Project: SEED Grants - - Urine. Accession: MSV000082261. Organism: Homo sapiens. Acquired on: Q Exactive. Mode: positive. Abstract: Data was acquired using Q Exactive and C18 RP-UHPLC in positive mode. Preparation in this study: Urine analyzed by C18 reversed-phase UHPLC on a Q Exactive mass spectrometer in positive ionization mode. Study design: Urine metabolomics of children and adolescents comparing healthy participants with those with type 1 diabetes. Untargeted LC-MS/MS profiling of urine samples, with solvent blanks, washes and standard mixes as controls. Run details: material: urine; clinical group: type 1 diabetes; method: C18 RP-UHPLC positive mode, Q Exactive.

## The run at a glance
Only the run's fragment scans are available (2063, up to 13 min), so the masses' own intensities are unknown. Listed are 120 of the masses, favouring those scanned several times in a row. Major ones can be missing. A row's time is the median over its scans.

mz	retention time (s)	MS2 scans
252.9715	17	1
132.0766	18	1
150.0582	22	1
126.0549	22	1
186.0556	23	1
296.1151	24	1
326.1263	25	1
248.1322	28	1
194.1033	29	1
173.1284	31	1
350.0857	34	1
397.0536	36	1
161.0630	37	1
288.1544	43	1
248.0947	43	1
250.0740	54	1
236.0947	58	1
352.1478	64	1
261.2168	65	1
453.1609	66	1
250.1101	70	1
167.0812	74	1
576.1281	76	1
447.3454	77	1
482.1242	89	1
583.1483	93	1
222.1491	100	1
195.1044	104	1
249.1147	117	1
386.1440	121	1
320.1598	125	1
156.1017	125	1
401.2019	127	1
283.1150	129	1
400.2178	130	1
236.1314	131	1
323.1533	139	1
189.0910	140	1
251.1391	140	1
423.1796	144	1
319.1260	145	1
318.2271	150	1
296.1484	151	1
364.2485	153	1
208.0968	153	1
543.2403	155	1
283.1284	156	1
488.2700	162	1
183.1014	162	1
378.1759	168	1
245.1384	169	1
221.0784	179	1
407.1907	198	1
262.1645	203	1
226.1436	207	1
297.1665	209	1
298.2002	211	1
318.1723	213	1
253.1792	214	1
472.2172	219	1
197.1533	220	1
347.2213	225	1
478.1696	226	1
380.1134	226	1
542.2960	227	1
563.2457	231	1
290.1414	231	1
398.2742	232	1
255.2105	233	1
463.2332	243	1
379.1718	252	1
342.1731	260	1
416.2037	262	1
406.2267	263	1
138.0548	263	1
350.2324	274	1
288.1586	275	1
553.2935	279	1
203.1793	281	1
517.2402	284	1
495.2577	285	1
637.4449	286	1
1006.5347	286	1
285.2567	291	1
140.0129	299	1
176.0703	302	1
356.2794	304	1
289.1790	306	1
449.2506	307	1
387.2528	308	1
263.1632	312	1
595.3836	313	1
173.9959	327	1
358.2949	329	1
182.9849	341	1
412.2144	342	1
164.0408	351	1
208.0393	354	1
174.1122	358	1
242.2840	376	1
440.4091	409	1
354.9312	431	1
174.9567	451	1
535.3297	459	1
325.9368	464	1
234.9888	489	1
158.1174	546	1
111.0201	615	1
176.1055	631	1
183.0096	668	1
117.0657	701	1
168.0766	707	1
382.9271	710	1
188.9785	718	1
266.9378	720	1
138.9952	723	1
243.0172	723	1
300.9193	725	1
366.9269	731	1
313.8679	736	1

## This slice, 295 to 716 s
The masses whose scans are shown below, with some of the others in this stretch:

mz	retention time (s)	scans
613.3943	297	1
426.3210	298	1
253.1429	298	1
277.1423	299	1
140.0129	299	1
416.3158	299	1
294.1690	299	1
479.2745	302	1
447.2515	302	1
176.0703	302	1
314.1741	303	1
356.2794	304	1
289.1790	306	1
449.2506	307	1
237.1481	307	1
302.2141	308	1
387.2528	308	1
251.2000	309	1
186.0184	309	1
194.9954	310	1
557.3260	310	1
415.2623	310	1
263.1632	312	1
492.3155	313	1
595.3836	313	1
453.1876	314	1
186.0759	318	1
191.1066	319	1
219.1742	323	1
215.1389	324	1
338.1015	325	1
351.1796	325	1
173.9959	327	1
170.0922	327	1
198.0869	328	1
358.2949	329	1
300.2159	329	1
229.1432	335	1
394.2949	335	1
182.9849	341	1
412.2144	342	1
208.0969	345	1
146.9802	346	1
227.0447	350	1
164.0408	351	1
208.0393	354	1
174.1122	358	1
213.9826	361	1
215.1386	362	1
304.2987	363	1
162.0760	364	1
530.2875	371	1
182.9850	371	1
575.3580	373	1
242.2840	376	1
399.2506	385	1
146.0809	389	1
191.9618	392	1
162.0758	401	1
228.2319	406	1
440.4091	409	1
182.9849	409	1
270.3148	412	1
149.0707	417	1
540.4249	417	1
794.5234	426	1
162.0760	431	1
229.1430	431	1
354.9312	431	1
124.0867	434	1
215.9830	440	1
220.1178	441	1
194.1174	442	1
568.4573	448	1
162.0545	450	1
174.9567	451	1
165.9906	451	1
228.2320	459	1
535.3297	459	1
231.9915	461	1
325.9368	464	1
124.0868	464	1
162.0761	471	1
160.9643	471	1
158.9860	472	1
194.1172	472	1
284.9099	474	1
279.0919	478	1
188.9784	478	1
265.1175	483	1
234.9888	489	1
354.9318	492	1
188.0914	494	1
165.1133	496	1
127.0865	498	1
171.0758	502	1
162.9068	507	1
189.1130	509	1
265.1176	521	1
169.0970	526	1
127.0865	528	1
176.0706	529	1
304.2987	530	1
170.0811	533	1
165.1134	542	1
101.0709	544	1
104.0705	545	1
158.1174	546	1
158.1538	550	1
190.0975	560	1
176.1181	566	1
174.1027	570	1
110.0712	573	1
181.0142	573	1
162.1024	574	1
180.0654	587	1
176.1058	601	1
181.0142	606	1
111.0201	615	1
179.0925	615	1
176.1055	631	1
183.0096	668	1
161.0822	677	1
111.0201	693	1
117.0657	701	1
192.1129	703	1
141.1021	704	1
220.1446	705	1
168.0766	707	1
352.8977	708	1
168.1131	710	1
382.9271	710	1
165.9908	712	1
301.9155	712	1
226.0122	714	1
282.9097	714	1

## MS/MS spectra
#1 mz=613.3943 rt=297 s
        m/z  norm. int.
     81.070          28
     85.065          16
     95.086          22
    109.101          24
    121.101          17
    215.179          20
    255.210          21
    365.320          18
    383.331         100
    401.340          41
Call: C33H57O10+; most likely C33H56O10 as [M+H]+. No structure assigned. Class: Steroids and steroid derivatives.
Annotated peaks: 401.340 C27H45O2+; 383.331 C27H43O+; 255.210 C19H27+; 215.179 C16H23+; 121.101 C9H13+; 109.101 C8H13+; 95.086 C7H11+; 85.065 C5H9O+; 81.070 C6H9+

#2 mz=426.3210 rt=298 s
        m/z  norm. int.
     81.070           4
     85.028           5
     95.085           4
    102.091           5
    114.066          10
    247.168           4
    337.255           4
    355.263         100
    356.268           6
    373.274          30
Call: Tentative: cholic acid (C24H40O5, [M+NH4]+), CC(CCC(=O)O)C1CCC2C3C(O)CC4CC(O)CCC4(C)C3CC(O)C12C, or a close isomer. Compound class: Lipids and lipid-like molecules / Steroids and steroid derivatives.
Annotated peaks: 373.274 C24H37O3+ loss of 2 H2O + NH3; 355.263 C24H35O2+; 95.085 C7H11+; 81.070 C6H9+

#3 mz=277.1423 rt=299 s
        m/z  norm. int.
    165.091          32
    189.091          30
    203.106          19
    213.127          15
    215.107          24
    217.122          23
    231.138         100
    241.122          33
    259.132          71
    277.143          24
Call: The ion is C16H21O4+.
Annotated peaks: 277.143 C16H21O4+ precursor; 259.132 C16H19O3+ loss of H2O; 241.122 C16H17O2+ loss of 2 H2O; 231.138 C15H19O2+ loss of CH2O2; 217.122 C14H17O2+ loss of C2H4O2; 215.107 C14H15O2+ loss of C2H6O2; 213.127 C15H17O+ loss of CH2O2 + H2O; 203.106 C13H15O2+ loss of C3H6O2; 189.091 C12H13O2+ loss of C4H8O2; 165.091 C10H13O2+

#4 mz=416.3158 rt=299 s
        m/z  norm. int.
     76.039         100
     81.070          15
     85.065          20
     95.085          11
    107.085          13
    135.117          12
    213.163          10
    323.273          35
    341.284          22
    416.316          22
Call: The ion is C26H42NO3+. Class: Steroids and steroid derivatives.
Annotated peaks: 416.316 C26H42NO3+ precursor; 341.284 C24H37O+ loss of C2H5NO2; 323.273 C24H35+ loss of C2H7NO3; 213.163 C16H21+; 135.117 C10H15+; 107.085 C8H11+; 95.085 C7H11+; 85.065 C5H9O+; 81.070 C6H9+; 76.039 C2H6NO2+

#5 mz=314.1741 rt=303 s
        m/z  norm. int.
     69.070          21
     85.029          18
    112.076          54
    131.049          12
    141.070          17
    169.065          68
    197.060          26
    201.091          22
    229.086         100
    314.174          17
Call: The ion is C19H24NO3+. Class: Phenols.
Annotated peaks: 314.174 C19H24NO3+ precursor; 229.086 C14H13O3+ loss of C5H11N; 201.091 C13H13O2+; 197.060 C13H9O2+; 169.065 C12H9O+; 141.070 C11H9+; 131.049 C9H7O+; 112.076 C6H10NO+; 85.029 C4H5O2+; 69.070 C5H9+

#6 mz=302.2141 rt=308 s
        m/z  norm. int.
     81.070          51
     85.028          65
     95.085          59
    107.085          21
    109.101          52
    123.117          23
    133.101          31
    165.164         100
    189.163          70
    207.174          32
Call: Best ion formula, uncertain: C16H32NO2S+.
Annotated peaks: 207.174 C14H23O+; 189.163 C14H21+; 165.164 C12H21+; 133.101 C10H13+; 123.117 C9H15+; 109.101 C8H13+; 107.085 C8H11+; 95.085 C7H11+; 85.028 C4H5O2+; 81.070 C6H9+

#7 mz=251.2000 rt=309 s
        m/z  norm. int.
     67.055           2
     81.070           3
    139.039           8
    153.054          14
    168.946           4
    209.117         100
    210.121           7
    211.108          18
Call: The ion is C16H27O2+. A better scan would help confirm this. Much of the strong signal is not assigned to this ion.

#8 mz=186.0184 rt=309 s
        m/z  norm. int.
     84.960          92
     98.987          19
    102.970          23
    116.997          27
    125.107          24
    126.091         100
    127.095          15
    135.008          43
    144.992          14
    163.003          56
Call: Not annotated.

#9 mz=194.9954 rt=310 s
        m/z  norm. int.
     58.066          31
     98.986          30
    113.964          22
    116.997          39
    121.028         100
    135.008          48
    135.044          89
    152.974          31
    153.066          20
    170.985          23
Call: Likely calcium adduct ion: CaC2H8N4O2Cl+.

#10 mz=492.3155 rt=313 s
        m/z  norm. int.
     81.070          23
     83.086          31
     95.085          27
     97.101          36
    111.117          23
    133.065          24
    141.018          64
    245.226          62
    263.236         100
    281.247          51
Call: C24H46NO9+; most likely C24H42O9 as [M+NH4]+. No structure assigned. Class: Fatty Acyls.
Structure candidates for C24H42O9 [M+NH4]+, most likely first: CCCCCCC(CC=CCCCCCCCC(=O)O)OC1OC(C(=O)O)C(O)C(O)C1O (in silico) 0.08; CCCCCCCCC=CC(CCCCCCC(=O)O)OC1OC(C(=O)O)C(O)C(O)C1O (in silico) 0.03; something else 0.89
Annotated peaks: 281.247 C18H33O2+; 263.236 C18H31O+; 245.226 C18H29+; 141.018 C6H5O4+; 133.065 C9H9O+; 111.117 C8H15+; 97.101 C7H13+; 95.085 C7H11+; 83.086 C6H11+; 81.070 C6H9+

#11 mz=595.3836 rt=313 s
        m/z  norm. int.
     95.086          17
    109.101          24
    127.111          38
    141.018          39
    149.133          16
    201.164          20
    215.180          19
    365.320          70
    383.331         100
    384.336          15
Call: The ion is C33H55O9+. Class: Steroids and steroid derivatives.
Annotated peaks: 383.331 C27H43O+; 365.320 C27H41+; 215.180 C16H23+; 201.164 C15H21+; 149.133 C11H17+; 141.018 C6H5O4+; 127.111 C8H15O+; 109.101 C8H13+; 95.086 C7H11+

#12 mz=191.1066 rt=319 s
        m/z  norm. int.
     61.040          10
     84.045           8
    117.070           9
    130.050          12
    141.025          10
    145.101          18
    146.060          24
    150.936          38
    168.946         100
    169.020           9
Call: Best ion formula, uncertain: C12H15O2+. Much of the strong signal is not assigned to this ion.

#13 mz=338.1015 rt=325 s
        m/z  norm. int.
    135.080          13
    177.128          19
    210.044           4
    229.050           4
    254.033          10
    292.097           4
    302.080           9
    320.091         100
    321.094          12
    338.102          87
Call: Mass differences fit H2O to 320.091. Tentative formulas, best first: C11H20N3O7S+ 0.36.

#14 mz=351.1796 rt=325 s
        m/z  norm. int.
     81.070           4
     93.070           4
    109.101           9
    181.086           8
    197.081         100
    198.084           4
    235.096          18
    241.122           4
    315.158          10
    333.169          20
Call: C19H27O6+; most likely C19H26O6 as [M+H]+. No structure assigned.
Annotated peaks: 333.169 C19H25O5+ loss of H2O; 315.158 C19H23O4+ loss of 2 H2O; 241.122 C16H17O2+; 235.096 C13H15O4+; 197.081 C10H13O4+; 181.086 C10H13O3+; 109.101 C8H13+; 93.070 C7H9+

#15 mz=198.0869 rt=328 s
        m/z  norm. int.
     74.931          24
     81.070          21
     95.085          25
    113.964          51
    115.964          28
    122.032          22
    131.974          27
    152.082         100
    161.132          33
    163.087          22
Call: Best ion formula, uncertain: C8H12N3O3+. Much of the strong signal is not assigned to this ion.

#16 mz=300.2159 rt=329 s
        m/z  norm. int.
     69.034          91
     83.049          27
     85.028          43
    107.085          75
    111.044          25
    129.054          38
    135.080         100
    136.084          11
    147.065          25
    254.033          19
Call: Tentative formulas, best first: C16H30NO4+ 0.65. If C16H30NO4+: fragment formulas: 147.065 C6H11O4+, 135.080 C9H11O+, 129.054 C6H9O3+, 111.044 C6H7O2+, 107.085 C8H11+, 85.028 C4H5O2+, 83.049 C5H7O+, 69.034 C4H5O+.

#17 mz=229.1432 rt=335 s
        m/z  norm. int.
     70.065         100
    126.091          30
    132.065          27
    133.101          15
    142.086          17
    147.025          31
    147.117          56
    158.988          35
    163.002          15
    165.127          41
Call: Mass differences fit CH2O2 + H2O to 165.127. Small ions: 165.127 C11H17O+, 70.065 C4H8N+.

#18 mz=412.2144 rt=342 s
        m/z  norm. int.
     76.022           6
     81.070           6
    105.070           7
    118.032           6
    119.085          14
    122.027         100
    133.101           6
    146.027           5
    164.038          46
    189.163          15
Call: C21H34NO5S+; most likely C21H33NO5S as [M+H]+. No structure assigned. Class: Carboxylic acids and derivatives.
Structure candidates for C21H33NO5S [M+H]+, most likely first: CCCCCCCC=CC=CC=CC(CC(=O)O)SCC(NC(C)=O)C(=O)O (in silico) 0.14; CCCCCC=CC=CC=CC(CCCC(=O)O)SCC(NC(C)=O)C(=O)O (in silico) 0.03; something else 0.83
Annotated peaks: 189.163 C14H21+; 164.038 C5H10NO3S+; 146.027 C5H8NO2S+; 133.101 C10H13+; 122.027 C3H8NO2S+; 119.085 C9H11+; 118.032 C4H8NOS+; 105.070 C8H9+; 81.070 C6H9+; 76.022 C2H6NS+

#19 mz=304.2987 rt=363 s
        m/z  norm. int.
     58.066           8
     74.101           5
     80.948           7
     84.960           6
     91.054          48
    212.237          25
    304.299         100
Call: Benzododecinium, CCCCCCCCCCCC[N+](C)(C)Cc1ccccc1 or a close isomer (C21H38N, [M]+). Class: Benzene and substituted derivatives.
Annotated peaks: 304.299 C21H38N+ precursor; 212.237 C14H30N+ loss of C7H8; 91.054 C7H7+; 58.066 C3H8N+

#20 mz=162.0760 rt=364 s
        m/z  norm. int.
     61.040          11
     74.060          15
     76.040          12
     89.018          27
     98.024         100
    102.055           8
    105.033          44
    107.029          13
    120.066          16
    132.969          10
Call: C6H12NO4+; most likely C6H11NO4 as [M+H]+. No structure assigned.
Structure candidates for C6H11NO4 [M+H]+, most likely first: N-acetyl-threonine, CC(=O)NC(C(=O)O)C(C)O 0.06; 3-hydroxybutyroyl glycine, CC(O)CC(=O)NCC(=O)O 0.04; something else 0.90
Annotated peaks: 120.066 C4H10NO3+ loss of C2H2O; 102.055 C4H8NO2+ loss of C2H4O2; 98.024 C4H4NO2+; 76.040 C2H6NO2+ loss of C4H6O2; 74.060 C3H8NO+ loss of C3H4O3

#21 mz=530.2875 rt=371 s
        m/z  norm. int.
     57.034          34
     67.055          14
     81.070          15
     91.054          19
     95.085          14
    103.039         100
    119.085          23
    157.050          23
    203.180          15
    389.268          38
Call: The ion is C26H45NO8P+. Class: Glycerophospholipids.
Annotated peaks: 389.268 C24H37O4+; 203.180 C15H23+; 157.050 C7H9O4+; 119.085 C9H11+; 103.039 C4H7O3+; 95.085 C7H11+; 91.054 C7H7+; 81.070 C6H9+; 67.055 C5H7+; 57.034 C3H5O+

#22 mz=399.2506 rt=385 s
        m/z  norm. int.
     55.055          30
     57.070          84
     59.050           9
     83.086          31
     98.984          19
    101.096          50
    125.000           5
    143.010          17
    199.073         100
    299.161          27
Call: Best structure, with high confidence: Tri(butoxyethyl)phosphate, CCCCOCCOP(=O)(OCCOCCCC)OCCOCCCC (C18H39O7P, [M+H]+). Class: Organic phosphoric acids and derivatives.
Structure candidates for C18H39O7P [M+H]+, most likely first: Tri(butoxyethyl)phosphate, CCCCOCCOP(=O)(OCCOCCCC)OCCOCCCC 0.97; something else 0.03
Annotated peaks: 299.161 C12H28O6P+ (*OP(=O)(OCCOCCCC)OCCOCCCC); 199.073 C6H16O5P+; 143.010 C2H8O5P+; 125.000 C2H6O4P+; 101.096 C6H13O+ (*CCOCCCC); 98.984 H4O4P+; 83.086 C6H11+; 59.050 C3H7O+; 57.070 C4H9+ (*CCCC); 55.055 C4H7+

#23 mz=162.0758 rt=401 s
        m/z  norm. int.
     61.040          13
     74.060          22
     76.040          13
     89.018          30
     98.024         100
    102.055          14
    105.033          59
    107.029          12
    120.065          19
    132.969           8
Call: C6H12NO4+; most likely C6H11NO4 as [M+H]+. No structure assigned.
Structure candidates for C6H11NO4 [M+H]+, most likely first: N-acetyl-threonine, CC(=O)NC(C(=O)O)C(C)O 0.06; 3-hydroxybutyroyl glycine, CC(O)CC(=O)NCC(=O)O 0.04; something else 0.90
Annotated peaks: 120.065 C4H10NO3+ loss of C2H2O; 102.055 C4H8NO2+ loss of C2H4O2; 98.024 C4H4NO2+; 76.040 C2H6NO2+ loss of C4H6O2; 74.060 C3H8NO+ loss of C3H4O3

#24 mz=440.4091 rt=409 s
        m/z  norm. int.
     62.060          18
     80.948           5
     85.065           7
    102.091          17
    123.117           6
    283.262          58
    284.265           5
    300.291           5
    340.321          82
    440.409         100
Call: C27H54NO3+; most likely C27H53NO3 as [M+H]+. No structure assigned. Class: Fatty Acyls.
Structure candidates for C27H53NO3 [M+H]+, most likely first: CCCCCCCCCCCCCCCC(=O)OCCN1C(C)(C)CC(O)CC1(C)C (in silico) 0.20; something else 0.80
Annotated peaks: 440.409 C27H54NO3+ precursor; 340.321 C21H42NO2+; 300.291 C18H38NO2+; 283.262 C18H35O2+; 123.117 C9H15+; 102.091 C5H12NO+; 85.065 C5H9O+; 62.060 C2H8NO+

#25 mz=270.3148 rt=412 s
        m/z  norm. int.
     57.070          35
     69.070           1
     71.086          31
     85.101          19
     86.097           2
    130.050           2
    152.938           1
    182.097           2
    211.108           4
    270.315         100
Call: The ion is C18H40N+. Class: Organonitrogen compounds.
Annotated peaks: 270.315 C18H40N+ precursor; 86.097 C5H12N+; 85.101 C6H13+; 71.086 C5H11+; 57.070 C4H9+

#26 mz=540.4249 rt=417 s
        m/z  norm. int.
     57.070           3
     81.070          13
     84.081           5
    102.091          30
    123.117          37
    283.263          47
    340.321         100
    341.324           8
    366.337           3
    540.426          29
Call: C31H58NO6+; most likely C31H57NO6 as [M+H]+. No structure assigned. Class: Fatty Acyls.
Structure candidates for C31H57NO6 [M+H]+, most likely first: CCCCCCCCCCCCCCCC(=O)OCCN1C(C)(C)CC(OC(=O)CCC(=O)O)CC1(C)C (in silico) 0.23; something else 0.77
Annotated peaks: 540.426 C31H58NO6+ precursor; 340.321 C21H42NO2+; 283.263 C18H35O2+; 123.117 C9H15+; 102.091 C5H12NO+; 84.081 C5H10N+; 81.070 C6H9+

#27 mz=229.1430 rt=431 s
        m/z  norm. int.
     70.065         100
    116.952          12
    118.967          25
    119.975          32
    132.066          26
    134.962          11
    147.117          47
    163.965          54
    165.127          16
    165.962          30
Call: Mass differences fit CH2O2 + H2O to 165.127. Small ions: 70.065 C4H8N+.

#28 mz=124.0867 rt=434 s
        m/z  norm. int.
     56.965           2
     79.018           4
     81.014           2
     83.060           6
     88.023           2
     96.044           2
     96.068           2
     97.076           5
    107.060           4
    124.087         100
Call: The ion is C6H10N3+. Class: Diazines.
Annotated peaks: 124.087 C6H10N3+ precursor; 107.060 C6H7N2+ loss of NH3; 97.076 C5H9N2+ loss of HCN; 83.060 C4H7N2+ loss of C2H3N

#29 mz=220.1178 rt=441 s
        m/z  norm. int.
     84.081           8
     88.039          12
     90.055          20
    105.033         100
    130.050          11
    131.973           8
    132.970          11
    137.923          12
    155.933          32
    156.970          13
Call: C9H18NO5+; most likely C9H17NO5 as [M+H]+. No structure assigned.
Structure candidates for C9H17NO5 [M+H]+, most likely first: pantothenic acid, CC(C)(CO)C(O)C(=O)NCCC(=O)O 0.08; 2-[(2,4-dihydroxy-3,3-dimethylbutanoyl)amino]propanoic acid, CC(NC(=O)C(O)C(C)(C)CO)C(=O)O 0.05; something else 0.87
Annotated peaks: 130.050 C5H8NO3+ loss of C4H10O2; 105.033 C7H5O+; 90.055 C3H8NO2+; 88.039 C3H6NO2+; 84.081 C5H10N+

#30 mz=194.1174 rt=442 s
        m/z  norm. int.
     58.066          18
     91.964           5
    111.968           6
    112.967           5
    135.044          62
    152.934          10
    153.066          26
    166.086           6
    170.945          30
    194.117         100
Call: The ion is C11H16NO2+.
Annotated peaks: 194.117 C11H16NO2+ precursor; 166.086 C9H12NO2+ loss of C2H4; 135.044 C8H7O2+ loss of C3H9N; 58.066 C3H8N+

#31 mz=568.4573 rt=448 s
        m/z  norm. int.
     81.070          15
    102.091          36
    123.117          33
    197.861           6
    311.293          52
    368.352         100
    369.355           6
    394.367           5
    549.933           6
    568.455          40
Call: C33H62NO6+; most likely C33H61NO6 as [M+H]+. No structure assigned. Class: Fatty Acyls.
Structure candidates for C33H61NO6 [M+H]+, most likely first: CCCCCCCCCCCCCCCCCC(=O)OCCN1C(C)(C)CC(OC(=O)CCC(=O)O)CC1(C)C (in silico) 0.22; something else 0.78
Annotated peaks: 568.455 C33H62NO6+ precursor; 394.367 C25H48NO2+; 368.352 C23H46NO2+; 311.293 C20H39O2+; 123.117 C9H15+; 102.091 C5H12NO+; 81.070 C6H9+

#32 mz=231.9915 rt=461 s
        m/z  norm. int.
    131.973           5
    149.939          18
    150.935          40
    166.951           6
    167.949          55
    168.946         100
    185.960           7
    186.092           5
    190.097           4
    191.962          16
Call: Reads as inorganic or metal-containing ion.

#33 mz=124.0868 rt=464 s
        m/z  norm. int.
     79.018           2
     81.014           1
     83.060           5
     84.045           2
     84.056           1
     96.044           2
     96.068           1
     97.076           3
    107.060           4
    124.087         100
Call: The ion is C6H10N3+. Class: Diazines.
Annotated peaks: 124.087 C6H10N3+ precursor; 107.060 C6H7N2+ loss of NH3; 97.076 C5H9N2+ loss of HCN; 84.056 C3H6N3+ loss of C3H4; 83.060 C4H7N2+ loss of C2H3N

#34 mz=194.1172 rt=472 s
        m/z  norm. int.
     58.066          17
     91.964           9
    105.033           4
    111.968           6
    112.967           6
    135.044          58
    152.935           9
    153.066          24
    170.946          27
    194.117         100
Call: The ion is C11H16NO2+.
Annotated peaks: 194.117 C11H16NO2+ precursor; 135.044 C8H7O2+ loss of C3H9N; 105.033 C7H5O+ loss of C4H11NO; 58.066 C3H8N+

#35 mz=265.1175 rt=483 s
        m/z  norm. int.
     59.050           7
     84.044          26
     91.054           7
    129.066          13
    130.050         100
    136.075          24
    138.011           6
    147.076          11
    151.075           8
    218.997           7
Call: Putatively Phenylacetylglutamine (C13H16N2O4, [M+H]+): NC(=O)CCC(NC(=O)Cc1ccccc1)C(=O)O. (Organic acids and derivatives / Carboxylic acids and derivatives).
Annotated peaks: 147.076 C5H11N2O3+ (*NC(CCC(N)=O)C(=O)O); 136.075 C8H10NO+ (*NC(=O)Cc1ccccc1); 130.050 C5H8NO3+ (*C(CCC(N)=O)C(=O)O); 129.066 C5H9N2O2+; 91.054 C7H7+ benzyl/tropylium; 84.044 C4H6NO+

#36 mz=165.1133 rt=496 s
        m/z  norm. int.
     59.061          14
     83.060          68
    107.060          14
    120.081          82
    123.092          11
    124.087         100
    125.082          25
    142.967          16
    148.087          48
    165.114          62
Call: The ion is C8H13N4+.
Annotated peaks: 165.114 C8H13N4+ precursor; 148.087 C8H10N3+ loss of NH3; 125.082 C5H9N4+ loss of C3H4; 124.087 C6H10N3+ loss of C2H3N; 123.092 C7H11N2+ loss of CH2N2; 107.060 C6H7N2+ loss of C2H6N2; 83.060 C4H7N2+ loss of C4H6N2; 59.061 C2H7N2+

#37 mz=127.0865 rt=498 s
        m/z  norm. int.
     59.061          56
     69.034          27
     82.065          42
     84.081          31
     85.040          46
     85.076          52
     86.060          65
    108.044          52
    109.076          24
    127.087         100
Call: The ion is C6H11N2O+.
Annotated peaks: 127.087 C6H11N2O+ precursor; 109.076 C6H9N2+ loss of H2O; 86.060 C4H8NO+ loss of C2H3N; 85.076 C4H9N2+ loss of C2H2O; 85.040 C3H5N2O+ loss of C3H6; 84.081 C5H10N+ loss of HNCO; 82.065 C5H8N+ loss of CH3NO; 69.034 C4H5O+ loss of C2H6N2; 59.061 C2H7N2+ loss of C4H4O

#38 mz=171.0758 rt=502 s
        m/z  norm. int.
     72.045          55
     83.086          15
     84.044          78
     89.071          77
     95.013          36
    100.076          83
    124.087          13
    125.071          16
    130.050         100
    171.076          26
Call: The ion is C7H11N2O3+.
Annotated peaks: 171.076 C7H11N2O3+ precursor; 130.050 C5H8NO3+ loss of C2H3N; 125.071 C6H9N2O+ loss of CH2O2; 100.076 C5H10NO+ loss of C2HNO2; 95.013 C5H3O2+ loss of C2H8N2O; 89.071 C3H9N2O+ loss of C4H2O2; 84.044 C4H6NO+ loss of C3H5NO2; 83.086 C6H11+ loss of CN2O3; 72.045 C3H6NO+ loss of C4H5NO2

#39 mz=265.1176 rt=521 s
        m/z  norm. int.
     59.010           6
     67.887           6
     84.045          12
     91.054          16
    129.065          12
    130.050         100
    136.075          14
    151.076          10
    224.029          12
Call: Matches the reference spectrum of Phenylacetylglutamine. Formula C13H16N2O4, ion [M+H]+, structure NC(=O)CCC(NC(=O)Cc1ccccc1)C(=O)O. (Organic acids and derivatives / Carboxylic acids and derivatives).
Annotated peaks: 136.075 C8H10NO+ (*NC(=O)Cc1ccccc1); 130.050 C5H8NO3+ (*C(CCC(N)=O)C(=O)O); 129.065 C5H9N2O2+; 91.054 C7H7+ benzyl/tropylium; 84.045 C4H6NO+

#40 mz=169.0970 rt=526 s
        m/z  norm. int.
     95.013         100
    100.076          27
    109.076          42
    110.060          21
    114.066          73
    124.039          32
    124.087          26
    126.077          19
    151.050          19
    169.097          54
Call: C8H13N2O2+; most likely C8H12N2O2 as [M+H]+. No structure assigned.
Structure candidates for C8H12N2O2 [M+H]+, most likely first: N-(3-aminopropyl)furan-2-carboxamide, NCCCNC(=O)c1ccco1 0.49; something else 0.51
Annotated peaks: 169.097 C8H13N2O2+ precursor; 124.039 C6H6NO2+ loss of C2H7N; 110.060 C6H8NO+ loss of C2H5NO; 109.076 C6H9N2+ loss of C2H4O2; 100.076 C5H10NO+ loss of C3H3NO; 95.013 C5H3O2+ loss of C3H10N2

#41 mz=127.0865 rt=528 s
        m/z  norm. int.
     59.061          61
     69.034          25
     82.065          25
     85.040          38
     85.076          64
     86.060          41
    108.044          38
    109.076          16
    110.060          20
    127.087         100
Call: The ion is C6H11N2O+.
Annotated peaks: 127.087 C6H11N2O+ precursor; 110.060 C6H8NO+ loss of NH3; 109.076 C6H9N2+ loss of H2O; 86.060 C4H8NO+ loss of C2H3N; 85.076 C4H9N2+ loss of C2H2O; 85.040 C3H5N2O+ loss of C3H6; 82.065 C5H8N+ loss of CH3NO; 69.034 C4H5O+ loss of C2H6N2; 59.061 C2H7N2+ loss of C4H4O

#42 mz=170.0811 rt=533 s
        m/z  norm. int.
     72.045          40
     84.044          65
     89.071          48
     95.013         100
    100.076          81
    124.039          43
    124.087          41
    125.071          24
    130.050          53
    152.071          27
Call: The ion is C8H12NO3+.
Annotated peaks: 152.071 C8H10NO2+ loss of H2O; 130.050 C5H8NO3+ loss of C3H4; 124.039 C6H6NO2+ loss of C2H6O; 100.076 C5H10NO+ loss of C3H2O2; 95.013 C5H3O2+ loss of C3H9NO; 84.044 C4H6NO+ loss of C4H6O2; 72.045 C3H6NO+ loss of C5H6O2

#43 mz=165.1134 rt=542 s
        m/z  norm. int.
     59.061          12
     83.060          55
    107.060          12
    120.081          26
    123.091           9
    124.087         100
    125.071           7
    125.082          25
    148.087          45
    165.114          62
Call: The ion is C8H13N4+.
Annotated peaks: 165.114 C8H13N4+ precursor; 148.087 C8H10N3+ loss of NH3; 125.082 C5H9N4+ loss of C3H4; 124.087 C6H10N3+ loss of C2H3N; 123.091 C7H11N2+ loss of CH2N2; 107.060 C6H7N2+ loss of C2H6N2; 83.060 C4H7N2+ loss of C4H6N2; 59.061 C2H7N2+

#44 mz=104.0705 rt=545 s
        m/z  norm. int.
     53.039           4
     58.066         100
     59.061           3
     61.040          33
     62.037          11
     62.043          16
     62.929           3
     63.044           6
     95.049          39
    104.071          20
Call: C4H10NO2+; most likely C4H9NO2 as [M+H]+. No structure assigned. Class: Carboxylic acids and derivatives.
Structure candidates for C4H9NO2 [M+H]+, most likely first: 2-aminobutyric acid, CCC(N)C(=O)O 0.22; Dimethylglycine, CN(C)CC(=O)O 0.08; something else 0.70
Annotated peaks: 104.071 C4H10NO2+ precursor; 58.066 C3H8N+ loss of CH2O2

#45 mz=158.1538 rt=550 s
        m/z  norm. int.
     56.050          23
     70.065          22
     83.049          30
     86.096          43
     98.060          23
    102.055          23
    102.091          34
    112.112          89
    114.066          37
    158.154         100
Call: C9H20NO+; most likely C9H19NO as [M+H]+. No structure assigned.
Annotated peaks: 158.154 C9H20NO+ precursor; 112.112 C7H14N+ loss of C2H6O; 102.091 C5H12NO+ loss of C4H8; 86.096 C5H12N+ loss of C4H8O; 83.049 C5H7O+; 70.065 C4H8N+ loss of C5H12O; 56.050 C3H6N+

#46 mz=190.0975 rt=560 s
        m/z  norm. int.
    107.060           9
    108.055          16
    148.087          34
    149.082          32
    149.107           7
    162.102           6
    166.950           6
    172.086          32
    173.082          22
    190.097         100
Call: C10H12N3O+; most likely C10H11N3O as [M+H]+. No structure assigned.
Structure candidates for C10H11N3O [M+H]+, most likely first: Cc1cc(C)n2c(=O)cc(C)nc2n1 (in silico) 0.10; something else 0.90
Annotated peaks: 190.097 C10H12N3O+ precursor; 172.086 C10H10N3+ loss of H2O; 162.102 C9H12N3+ loss of CO; 148.087 C8H10N3+ loss of C2H2O; 108.055 C5H6N3+ loss of C5H6O; 107.060 C6H7N2+ loss of C4H5NO

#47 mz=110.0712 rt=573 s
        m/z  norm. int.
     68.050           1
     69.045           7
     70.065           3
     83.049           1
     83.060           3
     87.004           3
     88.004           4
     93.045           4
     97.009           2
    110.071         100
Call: The ion is C5H8N3+.
Annotated peaks: 110.071 C5H8N3+ precursor; 93.045 C5H5N2+ loss of NH3; 83.060 C4H7N2+ loss of HCN; 70.065 C4H8N+ loss of CN2; 69.045 C3H5N2+ loss of C2H3N; 68.050 C4H6N+ loss of CH2N2

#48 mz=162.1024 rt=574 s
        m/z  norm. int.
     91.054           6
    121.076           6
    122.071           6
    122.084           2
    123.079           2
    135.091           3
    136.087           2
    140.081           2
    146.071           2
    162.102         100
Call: Best ion formula, uncertain: C9H12N3+.
Annotated peaks: 162.102 C9H12N3+ precursor; 146.071 C8H8N3+ loss of CH4; 136.087 C7H10N3+ loss of C2H2; 135.091 C8H11N2+ loss of HCN; 123.079 C6H9N3+•; 122.084 C7H10N2+•; 122.071 C6H8N3+ loss of C3H4; 121.076 C7H9N2+ loss of C2H3N; 91.054 C7H7+ loss of C2H5N3

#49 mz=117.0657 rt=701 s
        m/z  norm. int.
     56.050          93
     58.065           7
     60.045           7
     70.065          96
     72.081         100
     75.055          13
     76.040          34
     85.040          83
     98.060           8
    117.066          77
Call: The ion is C4H9N2O2+.
Annotated peaks: 117.066 C4H9N2O2+ precursor; 85.040 C3H5N2O+ loss of CH4O; 76.040 C2H6NO2+ loss of C2H3N; 75.055 C2H7N2O+ loss of C2H2O; 60.045 C2H6NO+ loss of C2H3NO; 58.065 C3H8N+ loss of CHNO2; 56.050 C3H6N+ loss of CH3NO2

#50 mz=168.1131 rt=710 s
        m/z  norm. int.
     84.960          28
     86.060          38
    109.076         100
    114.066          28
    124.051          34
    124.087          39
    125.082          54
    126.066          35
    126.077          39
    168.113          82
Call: The ion is C8H14N3O+.
Annotated peaks: 168.113 C8H14N3O+ precursor; 126.066 C5H8N3O+ loss of C3H6; 124.087 C6H10N3+ loss of C2H4O; 124.051 C5H6N3O+ loss of C3H8; 114.066 C4H8N3O+ loss of C4H6; 109.076 C6H9N2+ loss of C2H5NO; 86.060 C4H8NO+ loss of C4H6N2

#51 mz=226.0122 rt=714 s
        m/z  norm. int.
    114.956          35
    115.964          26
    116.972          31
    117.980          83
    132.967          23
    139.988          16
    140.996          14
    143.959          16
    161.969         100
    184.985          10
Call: Reads as inorganic or metal-containing ion.

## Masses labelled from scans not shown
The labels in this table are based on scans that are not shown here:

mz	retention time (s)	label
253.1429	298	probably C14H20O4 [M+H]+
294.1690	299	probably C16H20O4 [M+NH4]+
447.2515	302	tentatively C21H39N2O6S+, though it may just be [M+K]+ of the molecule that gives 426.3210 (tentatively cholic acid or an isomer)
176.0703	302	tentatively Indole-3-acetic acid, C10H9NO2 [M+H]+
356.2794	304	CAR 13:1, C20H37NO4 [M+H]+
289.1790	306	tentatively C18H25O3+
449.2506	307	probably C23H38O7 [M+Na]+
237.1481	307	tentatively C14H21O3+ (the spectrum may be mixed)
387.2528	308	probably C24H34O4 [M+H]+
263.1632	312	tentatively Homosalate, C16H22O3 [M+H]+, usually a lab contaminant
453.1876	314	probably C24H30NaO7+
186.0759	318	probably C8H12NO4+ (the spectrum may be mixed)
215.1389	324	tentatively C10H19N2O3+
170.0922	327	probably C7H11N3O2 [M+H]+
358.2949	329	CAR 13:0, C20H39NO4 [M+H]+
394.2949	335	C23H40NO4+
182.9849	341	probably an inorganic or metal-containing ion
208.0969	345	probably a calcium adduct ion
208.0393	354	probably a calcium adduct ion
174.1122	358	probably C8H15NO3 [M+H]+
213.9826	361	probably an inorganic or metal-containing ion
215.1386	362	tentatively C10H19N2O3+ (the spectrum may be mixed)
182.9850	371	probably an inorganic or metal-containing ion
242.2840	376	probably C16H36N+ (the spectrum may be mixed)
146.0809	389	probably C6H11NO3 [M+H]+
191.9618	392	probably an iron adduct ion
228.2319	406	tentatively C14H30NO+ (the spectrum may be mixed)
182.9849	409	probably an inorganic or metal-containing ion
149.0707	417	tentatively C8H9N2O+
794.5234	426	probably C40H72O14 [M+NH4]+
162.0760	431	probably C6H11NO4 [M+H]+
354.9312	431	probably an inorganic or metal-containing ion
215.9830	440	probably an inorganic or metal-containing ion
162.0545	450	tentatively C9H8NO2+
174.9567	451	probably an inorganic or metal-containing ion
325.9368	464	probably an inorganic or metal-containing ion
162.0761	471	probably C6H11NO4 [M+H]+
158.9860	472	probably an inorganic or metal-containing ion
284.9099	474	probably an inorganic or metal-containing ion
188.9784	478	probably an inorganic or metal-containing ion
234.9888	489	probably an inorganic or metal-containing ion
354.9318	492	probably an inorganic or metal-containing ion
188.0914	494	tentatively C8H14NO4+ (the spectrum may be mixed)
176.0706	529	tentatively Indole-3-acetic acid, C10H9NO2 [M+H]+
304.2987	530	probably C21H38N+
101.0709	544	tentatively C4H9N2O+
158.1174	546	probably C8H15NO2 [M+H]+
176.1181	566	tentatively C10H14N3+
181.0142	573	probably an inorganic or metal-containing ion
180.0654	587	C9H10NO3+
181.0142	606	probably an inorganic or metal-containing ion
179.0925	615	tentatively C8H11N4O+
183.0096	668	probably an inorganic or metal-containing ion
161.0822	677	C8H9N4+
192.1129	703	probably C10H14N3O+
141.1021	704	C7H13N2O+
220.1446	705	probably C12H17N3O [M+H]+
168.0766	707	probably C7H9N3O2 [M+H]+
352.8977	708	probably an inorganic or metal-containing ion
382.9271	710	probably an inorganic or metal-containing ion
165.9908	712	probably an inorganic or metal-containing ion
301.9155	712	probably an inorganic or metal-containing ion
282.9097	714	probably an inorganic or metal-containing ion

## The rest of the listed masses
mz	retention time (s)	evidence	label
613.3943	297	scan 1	probably C33H56O10 [M+H]+
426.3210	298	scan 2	tentatively cholic acid or an isomer, C24H40O5 [M+NH4]+
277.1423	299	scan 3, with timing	probably [M+H]+ of the molecule that gives 294.1690 (C16H20O4)
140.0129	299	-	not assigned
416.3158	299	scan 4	C26H42NO3+
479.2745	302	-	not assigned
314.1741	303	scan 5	C19H24NO3+
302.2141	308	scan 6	tentatively C16H32NO2S+
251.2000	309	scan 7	probably C16H27O2+ (the spectrum may be mixed)
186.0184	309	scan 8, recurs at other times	not assigned (perhaps background, or a peak's tail)
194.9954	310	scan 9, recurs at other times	probably a calcium adduct ion (perhaps background, or a peak's tail)
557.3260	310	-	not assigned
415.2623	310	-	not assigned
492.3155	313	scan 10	probably C24H42O9 [M+NH4]+
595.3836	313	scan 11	C33H55O9+
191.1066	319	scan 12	tentatively C12H15O2+ (the spectrum may be mixed)
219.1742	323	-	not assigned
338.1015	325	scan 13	not assigned
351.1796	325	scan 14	probably C19H26O6 [M+H]+
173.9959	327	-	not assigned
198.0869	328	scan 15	tentatively C8H12N3O3+ (the spectrum may be mixed)
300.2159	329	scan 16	not assigned
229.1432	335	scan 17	not assigned
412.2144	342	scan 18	probably C21H33NO5S [M+H]+
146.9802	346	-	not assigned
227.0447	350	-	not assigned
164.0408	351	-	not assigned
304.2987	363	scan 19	Benzododecinium or an isomer, C21H38N [M]+, usually a lab contaminant
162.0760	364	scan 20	probably C6H11NO4 [M+H]+
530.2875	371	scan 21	C26H45NO8P+
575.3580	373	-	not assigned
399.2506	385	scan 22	Tri(butoxyethyl)phosphate, C18H39O7P [M+H]+, usually a lab contaminant
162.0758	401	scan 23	probably C6H11NO4 [M+H]+
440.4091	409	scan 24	probably C27H53NO3 [M+H]+
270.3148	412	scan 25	C18H40N+
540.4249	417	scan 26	probably C31H57NO6 [M+H]+
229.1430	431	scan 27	not assigned
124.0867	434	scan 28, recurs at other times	C6H10N3+ (perhaps background, or a peak's tail)
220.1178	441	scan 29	probably C9H17NO5 [M+H]+
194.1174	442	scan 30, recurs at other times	C11H16NO2+ (perhaps background, or a peak's tail)
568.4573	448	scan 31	probably C33H61NO6 [M+H]+
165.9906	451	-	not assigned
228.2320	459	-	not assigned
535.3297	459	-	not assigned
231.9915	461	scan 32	probably an inorganic or metal-containing ion
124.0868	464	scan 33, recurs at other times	C6H10N3+ (perhaps background, or a peak's tail)
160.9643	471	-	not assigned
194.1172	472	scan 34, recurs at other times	C11H16NO2+ (perhaps background, or a peak's tail)
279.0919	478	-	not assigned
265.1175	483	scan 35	putatively Phenylacetylglutamine, C13H16N2O4 [M+H]+
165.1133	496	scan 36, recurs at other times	C8H13N4+ (perhaps background, or a peak's tail)
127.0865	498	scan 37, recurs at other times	C6H11N2O+ (perhaps background, or a peak's tail)
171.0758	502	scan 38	C7H11N2O3+
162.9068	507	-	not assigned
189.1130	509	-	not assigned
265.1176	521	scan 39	putatively Phenylacetylglutamine, C13H16N2O4 [M+H]+
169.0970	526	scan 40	probably C8H12N2O2 [M+H]+
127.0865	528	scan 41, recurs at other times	C6H11N2O+ (perhaps background, or a peak's tail)
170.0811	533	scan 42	C8H12NO3+
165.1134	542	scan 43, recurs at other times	C8H13N4+ (perhaps background, or a peak's tail)
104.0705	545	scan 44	probably C4H9NO2 [M+H]+
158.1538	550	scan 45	probably C9H19NO [M+H]+
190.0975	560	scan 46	probably C10H11N3O [M+H]+
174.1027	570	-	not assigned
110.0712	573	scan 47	C5H8N3+
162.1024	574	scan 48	tentatively C9H12N3+
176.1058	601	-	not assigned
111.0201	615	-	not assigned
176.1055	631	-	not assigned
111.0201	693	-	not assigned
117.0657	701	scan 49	C4H9N2O2+
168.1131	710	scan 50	C8H14N3O+
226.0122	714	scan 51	probably an inorganic or metal-containing ion

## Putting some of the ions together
- At 299 s, 2 masses probably come from one molecule, C16H20O4: 294.1690 [M+NH4]+ and 277.1423 [M+H]+.